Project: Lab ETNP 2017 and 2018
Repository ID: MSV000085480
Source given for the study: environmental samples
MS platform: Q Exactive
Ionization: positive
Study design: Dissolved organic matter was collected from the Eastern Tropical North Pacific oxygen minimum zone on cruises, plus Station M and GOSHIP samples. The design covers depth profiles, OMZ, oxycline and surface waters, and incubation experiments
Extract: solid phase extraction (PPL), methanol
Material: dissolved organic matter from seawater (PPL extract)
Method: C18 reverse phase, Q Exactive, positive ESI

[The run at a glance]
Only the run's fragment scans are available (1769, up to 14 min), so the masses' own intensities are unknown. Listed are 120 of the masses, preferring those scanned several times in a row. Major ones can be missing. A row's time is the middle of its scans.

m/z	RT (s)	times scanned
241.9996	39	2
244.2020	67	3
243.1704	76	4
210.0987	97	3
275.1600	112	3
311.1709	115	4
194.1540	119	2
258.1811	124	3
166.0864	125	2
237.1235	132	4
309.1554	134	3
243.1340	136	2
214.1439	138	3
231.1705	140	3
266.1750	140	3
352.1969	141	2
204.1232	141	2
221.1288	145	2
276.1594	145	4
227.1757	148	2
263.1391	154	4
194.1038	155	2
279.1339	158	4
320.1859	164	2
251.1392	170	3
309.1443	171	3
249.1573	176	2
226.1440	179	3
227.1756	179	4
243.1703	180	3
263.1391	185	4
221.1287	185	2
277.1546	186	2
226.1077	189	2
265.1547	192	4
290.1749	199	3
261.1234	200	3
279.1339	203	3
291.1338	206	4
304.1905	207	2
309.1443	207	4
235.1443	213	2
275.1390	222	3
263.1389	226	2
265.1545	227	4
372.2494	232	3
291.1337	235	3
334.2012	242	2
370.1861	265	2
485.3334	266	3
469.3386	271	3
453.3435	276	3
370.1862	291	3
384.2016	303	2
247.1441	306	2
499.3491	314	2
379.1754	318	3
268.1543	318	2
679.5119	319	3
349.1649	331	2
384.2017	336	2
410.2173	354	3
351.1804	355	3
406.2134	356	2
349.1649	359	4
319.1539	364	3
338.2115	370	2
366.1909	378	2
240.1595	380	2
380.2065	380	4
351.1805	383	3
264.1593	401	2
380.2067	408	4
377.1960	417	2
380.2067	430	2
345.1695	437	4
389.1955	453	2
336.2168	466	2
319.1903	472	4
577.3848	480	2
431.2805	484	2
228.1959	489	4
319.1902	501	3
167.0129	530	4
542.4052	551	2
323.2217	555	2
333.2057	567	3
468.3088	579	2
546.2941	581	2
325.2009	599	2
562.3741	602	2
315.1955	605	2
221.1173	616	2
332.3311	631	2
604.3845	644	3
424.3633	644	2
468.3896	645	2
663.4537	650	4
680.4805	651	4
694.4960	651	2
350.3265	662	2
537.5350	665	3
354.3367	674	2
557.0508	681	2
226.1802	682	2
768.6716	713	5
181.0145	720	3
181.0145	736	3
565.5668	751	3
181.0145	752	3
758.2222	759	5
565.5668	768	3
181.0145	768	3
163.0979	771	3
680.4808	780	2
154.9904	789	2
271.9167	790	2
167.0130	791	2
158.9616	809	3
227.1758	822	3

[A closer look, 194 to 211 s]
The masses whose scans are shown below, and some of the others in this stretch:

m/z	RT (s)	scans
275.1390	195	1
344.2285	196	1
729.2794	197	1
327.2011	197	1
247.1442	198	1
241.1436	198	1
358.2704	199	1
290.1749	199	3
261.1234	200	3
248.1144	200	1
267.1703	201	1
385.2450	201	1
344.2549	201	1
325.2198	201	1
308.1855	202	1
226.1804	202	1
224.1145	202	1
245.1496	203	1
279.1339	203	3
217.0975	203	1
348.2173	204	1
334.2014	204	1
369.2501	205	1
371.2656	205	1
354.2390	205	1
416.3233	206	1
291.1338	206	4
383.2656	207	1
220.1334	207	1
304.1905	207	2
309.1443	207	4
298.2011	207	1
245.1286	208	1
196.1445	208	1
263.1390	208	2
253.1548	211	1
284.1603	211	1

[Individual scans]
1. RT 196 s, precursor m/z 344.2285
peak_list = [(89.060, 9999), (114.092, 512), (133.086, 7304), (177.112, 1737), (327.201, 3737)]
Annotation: [M+NH4]+ of C14H30O8: heptaethylene glycol, OCCOCCOCCOCCOCCOCCOCCO. (p = 0.96).
Ranked candidates for C14H30O8 [M+NH4]+:
heptaethylene glycol, OCCOCCOCCOCCOCCOCCOCCO: 0.96
other: 0.04
Assigned peaks:
327.201 = C14H31O8+ loss of NH3
177.112 = C8H17O4+
133.086 = C6H13O3+
89.060 = C4H9O2+

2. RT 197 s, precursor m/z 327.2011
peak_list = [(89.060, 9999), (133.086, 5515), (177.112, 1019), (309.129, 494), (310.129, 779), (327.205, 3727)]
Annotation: Comes out with scan 1, and the two masses fit one molecule, C14H30O8, as [M+NH4]+ there and [M+H]+ here. Tentatively heptaethylene glycol, OCCOCCOCCOCCOCCOCCOCCO or a related isomer (C14H30O8, [M+H]+). (p = 0.68).
Ranked candidates for C14H30O8 [M+H]+:
heptaethylene glycol, OCCOCCOCCOCCOCCOCCOCCO: 0.13
other: 0.87
Assigned peaks:
177.112 = C8H17O4+
133.086 = C6H13O3+
89.060 = C4H9O2+

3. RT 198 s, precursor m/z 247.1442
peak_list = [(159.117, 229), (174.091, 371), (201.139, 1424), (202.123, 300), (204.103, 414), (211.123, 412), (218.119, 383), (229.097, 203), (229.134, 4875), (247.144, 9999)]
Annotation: The ion is C14H19N2O2+. (p = 0.99).
Assigned peaks:
247.144 = precursor
229.134 = C14H17N2O+ loss of H2O
211.123 = C14H15N2+ loss of 2 H2O
204.103 = C12H14NO2+ loss of C2H5N
202.123 = C13H16NO+ loss of CH3NO
201.139 = C13H17N2+ loss of CH2O2
174.091 = C11H12NO+ loss of C3H7NO
159.117 = C12H15+ loss of C2H4N2O2

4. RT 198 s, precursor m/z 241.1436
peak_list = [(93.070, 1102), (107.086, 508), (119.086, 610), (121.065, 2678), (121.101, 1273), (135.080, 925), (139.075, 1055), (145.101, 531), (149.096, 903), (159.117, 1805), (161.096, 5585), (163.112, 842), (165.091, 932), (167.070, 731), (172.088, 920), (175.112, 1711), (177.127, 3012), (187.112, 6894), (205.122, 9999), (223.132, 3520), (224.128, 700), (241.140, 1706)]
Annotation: Likely formula C13H20O4 ([M+H]+, ion C13H21O4+). (p = 0.98).
Assigned peaks:
223.132 = C13H19O3+ loss of H2O
205.122 = C13H17O2+ loss of 2 H2O
187.112 = C13H15O+ loss of 3 H2O
177.127 = C12H17O+ loss of CH2O2 + H2O
175.112 = C12H15O+
167.070 = C9H11O3+ loss of C4H10O
165.091 = C10H13O2+ loss of C3H8O2
163.112 = C11H15O+ loss of C2H6O3
161.096 = C11H13O+
159.117 = C12H15+
149.096 = C10H13O+ loss of C3H8O3
145.101 = C11H13+
139.075 = C8H11O2+
135.080 = C9H11O+
121.101 = C9H13+
121.065 = C8H9O+
119.086 = C9H11+
107.086 = C8H11+
93.070 = C7H9+

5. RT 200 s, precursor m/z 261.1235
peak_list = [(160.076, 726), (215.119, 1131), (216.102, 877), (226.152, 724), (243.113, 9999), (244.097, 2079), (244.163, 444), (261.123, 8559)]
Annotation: The ion is C14H17N2O3+. (p = 1.00).
Assigned peaks:
261.123 = precursor
244.097 = C14H14NO3+ loss of NH3
243.113 = C14H15N2O2+ loss of H2O
216.102 = C13H14NO2+ loss of CH3NO
160.076 = C10H10NO+

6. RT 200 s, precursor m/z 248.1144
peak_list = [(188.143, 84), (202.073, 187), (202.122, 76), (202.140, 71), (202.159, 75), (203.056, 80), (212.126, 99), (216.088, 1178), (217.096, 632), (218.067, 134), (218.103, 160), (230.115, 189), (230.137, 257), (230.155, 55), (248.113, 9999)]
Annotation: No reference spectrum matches. Tentative formulas, best first: C11H22NOS2+, score 0.23. Neutral losses: CH2O to 218.103, CH4O to 216.088, C2H6O to 202.073.

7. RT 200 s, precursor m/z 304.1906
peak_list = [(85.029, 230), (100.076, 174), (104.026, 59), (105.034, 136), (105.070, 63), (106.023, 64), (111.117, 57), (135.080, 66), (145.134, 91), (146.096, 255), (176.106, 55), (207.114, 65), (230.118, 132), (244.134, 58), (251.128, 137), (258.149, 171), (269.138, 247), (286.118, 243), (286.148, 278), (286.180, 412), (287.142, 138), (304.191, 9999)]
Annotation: Best ion formula, uncertain: C18H26NO3+. (p = 0.69).
Assigned peaks:
304.191 = precursor
286.180 = C18H24NO2+ loss of H2O
258.149 = C16H20NO2+ loss of C2H6O
244.134 = C15H18NO2+ loss of C3H8O
230.118 = C14H16NO2+ loss of C4H10O
176.106 = C11H14NO+
146.096 = C10H12N+
135.080 = C9H11O+
111.117 = C8H15+
105.070 = C8H9+
105.034 = C7H5O+
104.026 = C7H4O+•
100.076 = C5H10NO+
85.029 = C4H5O2+

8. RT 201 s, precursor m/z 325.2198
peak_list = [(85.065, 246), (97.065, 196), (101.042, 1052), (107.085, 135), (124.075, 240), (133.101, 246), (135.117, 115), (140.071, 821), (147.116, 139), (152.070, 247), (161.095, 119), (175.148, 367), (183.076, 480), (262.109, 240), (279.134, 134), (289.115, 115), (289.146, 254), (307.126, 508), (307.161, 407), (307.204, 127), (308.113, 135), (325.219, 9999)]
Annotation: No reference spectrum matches. No confident formula. By mass alone: 147.116 C11H15+, 135.117 C10H15+, 133.101 C10H13+, 124.075 C7H10NO+, 107.085 C8H11+, 97.065 C6H9O+, 85.065 C5H9O+.

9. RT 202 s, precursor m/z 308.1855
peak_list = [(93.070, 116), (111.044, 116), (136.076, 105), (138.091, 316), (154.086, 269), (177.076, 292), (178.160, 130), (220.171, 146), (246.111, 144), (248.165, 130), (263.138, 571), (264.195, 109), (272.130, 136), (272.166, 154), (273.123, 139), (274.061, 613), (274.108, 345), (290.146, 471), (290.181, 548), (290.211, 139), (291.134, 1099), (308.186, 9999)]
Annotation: Best ion formula, uncertain: C17H26NO4+. This scan alone may not settle the call.

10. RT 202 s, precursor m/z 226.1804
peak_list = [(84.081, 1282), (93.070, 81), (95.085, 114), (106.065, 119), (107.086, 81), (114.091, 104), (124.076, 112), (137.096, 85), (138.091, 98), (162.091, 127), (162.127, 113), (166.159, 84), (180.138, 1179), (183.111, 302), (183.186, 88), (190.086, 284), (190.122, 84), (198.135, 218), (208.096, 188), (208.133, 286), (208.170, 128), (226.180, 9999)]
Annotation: Best ion formula, uncertain: C13H24NO2+. (p = 0.72).
Assigned peaks:
226.180 = precursor
208.170 = C13H22NO+ loss of H2O
180.138 = C11H18NO+ loss of C2H6O
166.159 = C11H20N+ loss of C2H4O2
162.127 = C11H16N+
138.091 = C8H12NO+ loss of C5H12O
137.096 = C9H13O+ loss of C4H11NO
124.076 = C7H10NO+
114.091 = C6H12NO+
107.086 = C8H11+
106.065 = C7H8N+
95.085 = C7H11+
93.070 = C7H9+
84.081 = C5H10N+

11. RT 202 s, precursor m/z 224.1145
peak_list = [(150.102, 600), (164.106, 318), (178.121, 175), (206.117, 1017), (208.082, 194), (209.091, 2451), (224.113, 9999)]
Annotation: Likely formula C9H13N5O2 ([M+H]+, ion C9H14N5O2+). (p = 0.72).
Assigned peaks:
224.113 = precursor
209.091 = C8H11N5O2+•
164.106 = C8H12N4+•
150.102 = C8H12N3+ loss of CH2N2O2

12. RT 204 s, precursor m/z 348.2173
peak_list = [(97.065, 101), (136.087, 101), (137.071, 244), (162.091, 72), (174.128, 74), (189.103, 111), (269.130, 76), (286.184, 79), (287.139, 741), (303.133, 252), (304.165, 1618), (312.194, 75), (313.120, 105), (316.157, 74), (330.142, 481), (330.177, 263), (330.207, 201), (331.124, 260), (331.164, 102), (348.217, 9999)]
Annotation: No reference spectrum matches. No confident formula. Neutral losses: H2O to 330.207. By mass alone: 137.071 C7H9N2O+, 136.087 C7H10N3+, 97.065 C6H9O+.

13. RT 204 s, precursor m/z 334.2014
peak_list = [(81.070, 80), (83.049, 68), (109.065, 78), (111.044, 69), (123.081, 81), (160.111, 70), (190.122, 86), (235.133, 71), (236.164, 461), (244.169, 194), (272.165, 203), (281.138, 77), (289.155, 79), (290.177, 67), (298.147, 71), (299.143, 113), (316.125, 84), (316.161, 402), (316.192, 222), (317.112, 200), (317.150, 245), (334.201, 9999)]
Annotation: The ion is C19H28NO4+.

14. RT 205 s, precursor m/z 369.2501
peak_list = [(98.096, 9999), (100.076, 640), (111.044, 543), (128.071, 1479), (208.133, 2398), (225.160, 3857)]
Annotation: Best ion formula, uncertain: C18H33N4O4+. (p = 0.79).
Ranked candidates for C18H32N4O4 [M+H]+:
NC(=O)CCCCC(=O)NC1(NC(=O)CCCCC(N)=O)CCCCC1 (in silico): 0.14
other: 0.86
Assigned peaks:
225.160 = C12H21N2O2+
208.133 = C12H18NO2+
128.071 = C6H10NO2+
111.044 = C6H7O2+
100.076 = C5H10NO+
98.096 = C6H12N+

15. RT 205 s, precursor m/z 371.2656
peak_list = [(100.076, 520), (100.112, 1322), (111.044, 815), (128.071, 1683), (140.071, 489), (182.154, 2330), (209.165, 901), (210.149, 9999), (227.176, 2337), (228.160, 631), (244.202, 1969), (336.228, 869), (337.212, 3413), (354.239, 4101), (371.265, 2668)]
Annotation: The ion is C18H35N4O4+. (p = 1.00).
Assigned peaks:
371.265 = precursor
354.239 = C18H32N3O4+ loss of NH3
336.228 = C18H30N3O3+ loss of H2O + NH3
244.202 = C12H26N3O2+
228.160 = C12H22NO3+
227.176 = C12H23N2O2+
210.149 = C12H20NO2+
209.165 = C12H21N2O+
182.154 = C11H20NO+
140.071 = C7H10NO2+
128.071 = C6H10NO2+
111.044 = C6H7O2+
100.112 = C6H14N+
100.076 = C5H10NO+

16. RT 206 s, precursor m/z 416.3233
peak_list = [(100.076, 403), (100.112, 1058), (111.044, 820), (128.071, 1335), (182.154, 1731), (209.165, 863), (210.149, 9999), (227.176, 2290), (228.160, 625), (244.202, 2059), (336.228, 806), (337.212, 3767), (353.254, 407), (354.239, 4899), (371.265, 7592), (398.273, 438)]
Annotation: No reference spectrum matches. No confident formula. Neutral losses: C2H7N to 371.265. By mass alone: 128.071 C6H10NO2+, 111.044 C6H7O2+, 100.112 C6H14N+.

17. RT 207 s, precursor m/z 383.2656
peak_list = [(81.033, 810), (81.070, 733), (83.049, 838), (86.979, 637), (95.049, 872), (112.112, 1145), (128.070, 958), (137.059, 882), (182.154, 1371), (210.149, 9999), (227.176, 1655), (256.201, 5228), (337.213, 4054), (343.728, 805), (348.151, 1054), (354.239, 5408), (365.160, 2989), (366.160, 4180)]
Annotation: Likely formula C19H34N4O4 ([M+H]+, ion C19H35N4O4+). (p = 0.82).
Assigned peaks:
354.239 = C18H32N3O4+ loss of CH3N
337.213 = C18H29N2O4+ loss of CH6N2
227.176 = C12H23N2O2+
210.149 = C12H20NO2+
182.154 = C11H20NO+
137.059 = C8H9O2+
128.070 = C6H10NO2+
112.112 = C7H14N+
95.049 = C6H7O+
83.049 = C5H7O+
81.070 = C6H9+
81.033 = C5H5O+

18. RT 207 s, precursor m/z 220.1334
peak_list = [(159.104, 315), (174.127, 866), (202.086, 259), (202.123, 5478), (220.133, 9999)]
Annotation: Likely formula C13H17NO2 ([M+H]+, ion C13H18NO2+). (p = 0.94).
Assigned peaks:
220.133 = precursor
202.123 = C13H16NO+ loss of H2O
174.127 = C12H16N+ loss of CH2O2

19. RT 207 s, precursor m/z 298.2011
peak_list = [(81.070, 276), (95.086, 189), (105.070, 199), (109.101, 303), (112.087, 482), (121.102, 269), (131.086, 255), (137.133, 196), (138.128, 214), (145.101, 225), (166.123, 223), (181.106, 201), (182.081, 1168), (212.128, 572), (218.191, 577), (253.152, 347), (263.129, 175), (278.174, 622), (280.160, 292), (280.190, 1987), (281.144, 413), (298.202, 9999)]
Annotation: Best ion formula, uncertain: C16H28NO4+. (p = 0.72).
Assigned peaks:
298.202 = precursor
280.190 = C16H26NO3+ loss of H2O
218.191 = C15H24N+ loss of CH4O4
212.128 = C11H18NO3+ loss of C5H10O
182.081 = C9H12NO3+
166.123 = C10H16NO+
145.101 = C11H13+
138.128 = C9H16N+
137.133 = C10H17+
131.086 = C10H11+
121.102 = C9H13+
109.101 = C8H13+
105.070 = C8H9+
95.086 = C7H11+
81.070 = C6H9+

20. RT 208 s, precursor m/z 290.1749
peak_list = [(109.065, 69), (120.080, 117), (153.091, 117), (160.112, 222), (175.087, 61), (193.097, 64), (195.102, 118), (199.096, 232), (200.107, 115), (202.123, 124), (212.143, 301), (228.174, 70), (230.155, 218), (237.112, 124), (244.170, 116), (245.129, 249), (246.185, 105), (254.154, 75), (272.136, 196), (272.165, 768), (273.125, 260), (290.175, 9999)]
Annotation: The ion is C17H24NO3+. (p = 1.00).
Assigned peaks:
290.175 = precursor
272.165 = C17H22NO2+ loss of H2O
254.154 = C17H20NO+ loss of 2 H2O
246.185 = C16H24NO+ loss of CO2
244.170 = C16H22NO+ loss of CH2O2
230.155 = C15H20NO+ loss of C2H4O2
228.174 = C16H22N+ loss of CH2O3
212.143 = C15H18N+ loss of C2H6O3
202.123 = C13H16NO+ loss of C4H8O2
200.107 = C13H14NO+ loss of C4H10O2
195.102 = C11H15O3+ loss of C6H9N
160.112 = C11H14N+
153.091 = C9H13O2+
120.080 = C8H10N+
109.065 = C7H9O+

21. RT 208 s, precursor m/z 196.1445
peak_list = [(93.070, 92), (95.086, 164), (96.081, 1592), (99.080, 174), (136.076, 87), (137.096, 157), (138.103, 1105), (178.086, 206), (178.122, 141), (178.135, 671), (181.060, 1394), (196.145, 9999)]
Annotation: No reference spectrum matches. No confident formula. Neutral losses: H2O to 178.135. By mass alone: 138.103 C7H12N3+, 137.096 C9H13O+, 136.076 C8H10NO+, 99.080 C6H11O+, 96.081 C6H10N+, 95.086 C7H11+, 93.070 C7H9+.

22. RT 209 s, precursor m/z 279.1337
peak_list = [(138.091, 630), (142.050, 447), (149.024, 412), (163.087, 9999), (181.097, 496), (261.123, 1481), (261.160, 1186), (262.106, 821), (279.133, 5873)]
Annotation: Best ion formula, uncertain: C14H19N2O4+. (p = 0.84).
Assigned peaks:
279.133 = precursor
261.123 = C14H17N2O3+ loss of H2O
181.097 = C9H13N2O2+ loss of C5H6O2
163.087 = C9H11N2O+
149.024 = C8H5O3+
142.050 = C6H8NO3+
138.091 = C8H12NO+

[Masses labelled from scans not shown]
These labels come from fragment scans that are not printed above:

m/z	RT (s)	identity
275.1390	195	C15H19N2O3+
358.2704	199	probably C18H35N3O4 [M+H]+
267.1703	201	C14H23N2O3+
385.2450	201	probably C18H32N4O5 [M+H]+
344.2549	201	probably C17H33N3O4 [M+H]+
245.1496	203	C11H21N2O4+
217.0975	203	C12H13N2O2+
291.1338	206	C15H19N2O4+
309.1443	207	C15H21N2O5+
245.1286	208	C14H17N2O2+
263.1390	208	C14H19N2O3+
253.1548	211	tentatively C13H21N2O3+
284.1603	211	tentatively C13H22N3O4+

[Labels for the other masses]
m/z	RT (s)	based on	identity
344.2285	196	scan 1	heptaethylene glycol, C14H30O8 [M+NH4]+, usually a lab contaminant
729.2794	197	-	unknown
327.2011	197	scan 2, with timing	probably [M+H]+ of the molecule that gives 344.2285 (heptaethylene glycol), usually a lab contaminant
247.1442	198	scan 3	C14H19N2O2+
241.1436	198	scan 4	probably C13H20O4 [M+H]+
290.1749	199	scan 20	C17H24NO3+
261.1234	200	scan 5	C14H17N2O3+
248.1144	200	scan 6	unknown
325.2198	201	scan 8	unknown
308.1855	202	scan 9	tentatively C17H26NO4+
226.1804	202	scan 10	tentatively C13H24NO2+
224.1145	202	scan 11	probably C9H13N5O2 [M+H]+
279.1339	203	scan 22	tentatively C14H19N2O4+
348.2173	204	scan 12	unknown
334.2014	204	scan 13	probably C19H28NO4+
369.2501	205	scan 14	tentatively C18H33N4O4+
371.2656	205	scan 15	C18H35N4O4+
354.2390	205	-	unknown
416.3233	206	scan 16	unknown
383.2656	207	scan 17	probably C19H34N4O4 [M+H]+
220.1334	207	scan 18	probably C13H17NO2 [M+H]+
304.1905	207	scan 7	tentatively C18H26NO3+
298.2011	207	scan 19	tentatively C16H28NO4+
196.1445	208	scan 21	unknown

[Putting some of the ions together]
- At 196 s, 2 masses probably come from one molecule, heptaethylene glycol (C14H30O8), usually a lab contaminant: 344.2285 [M+NH4]+ and 327.2011 [M+H]+.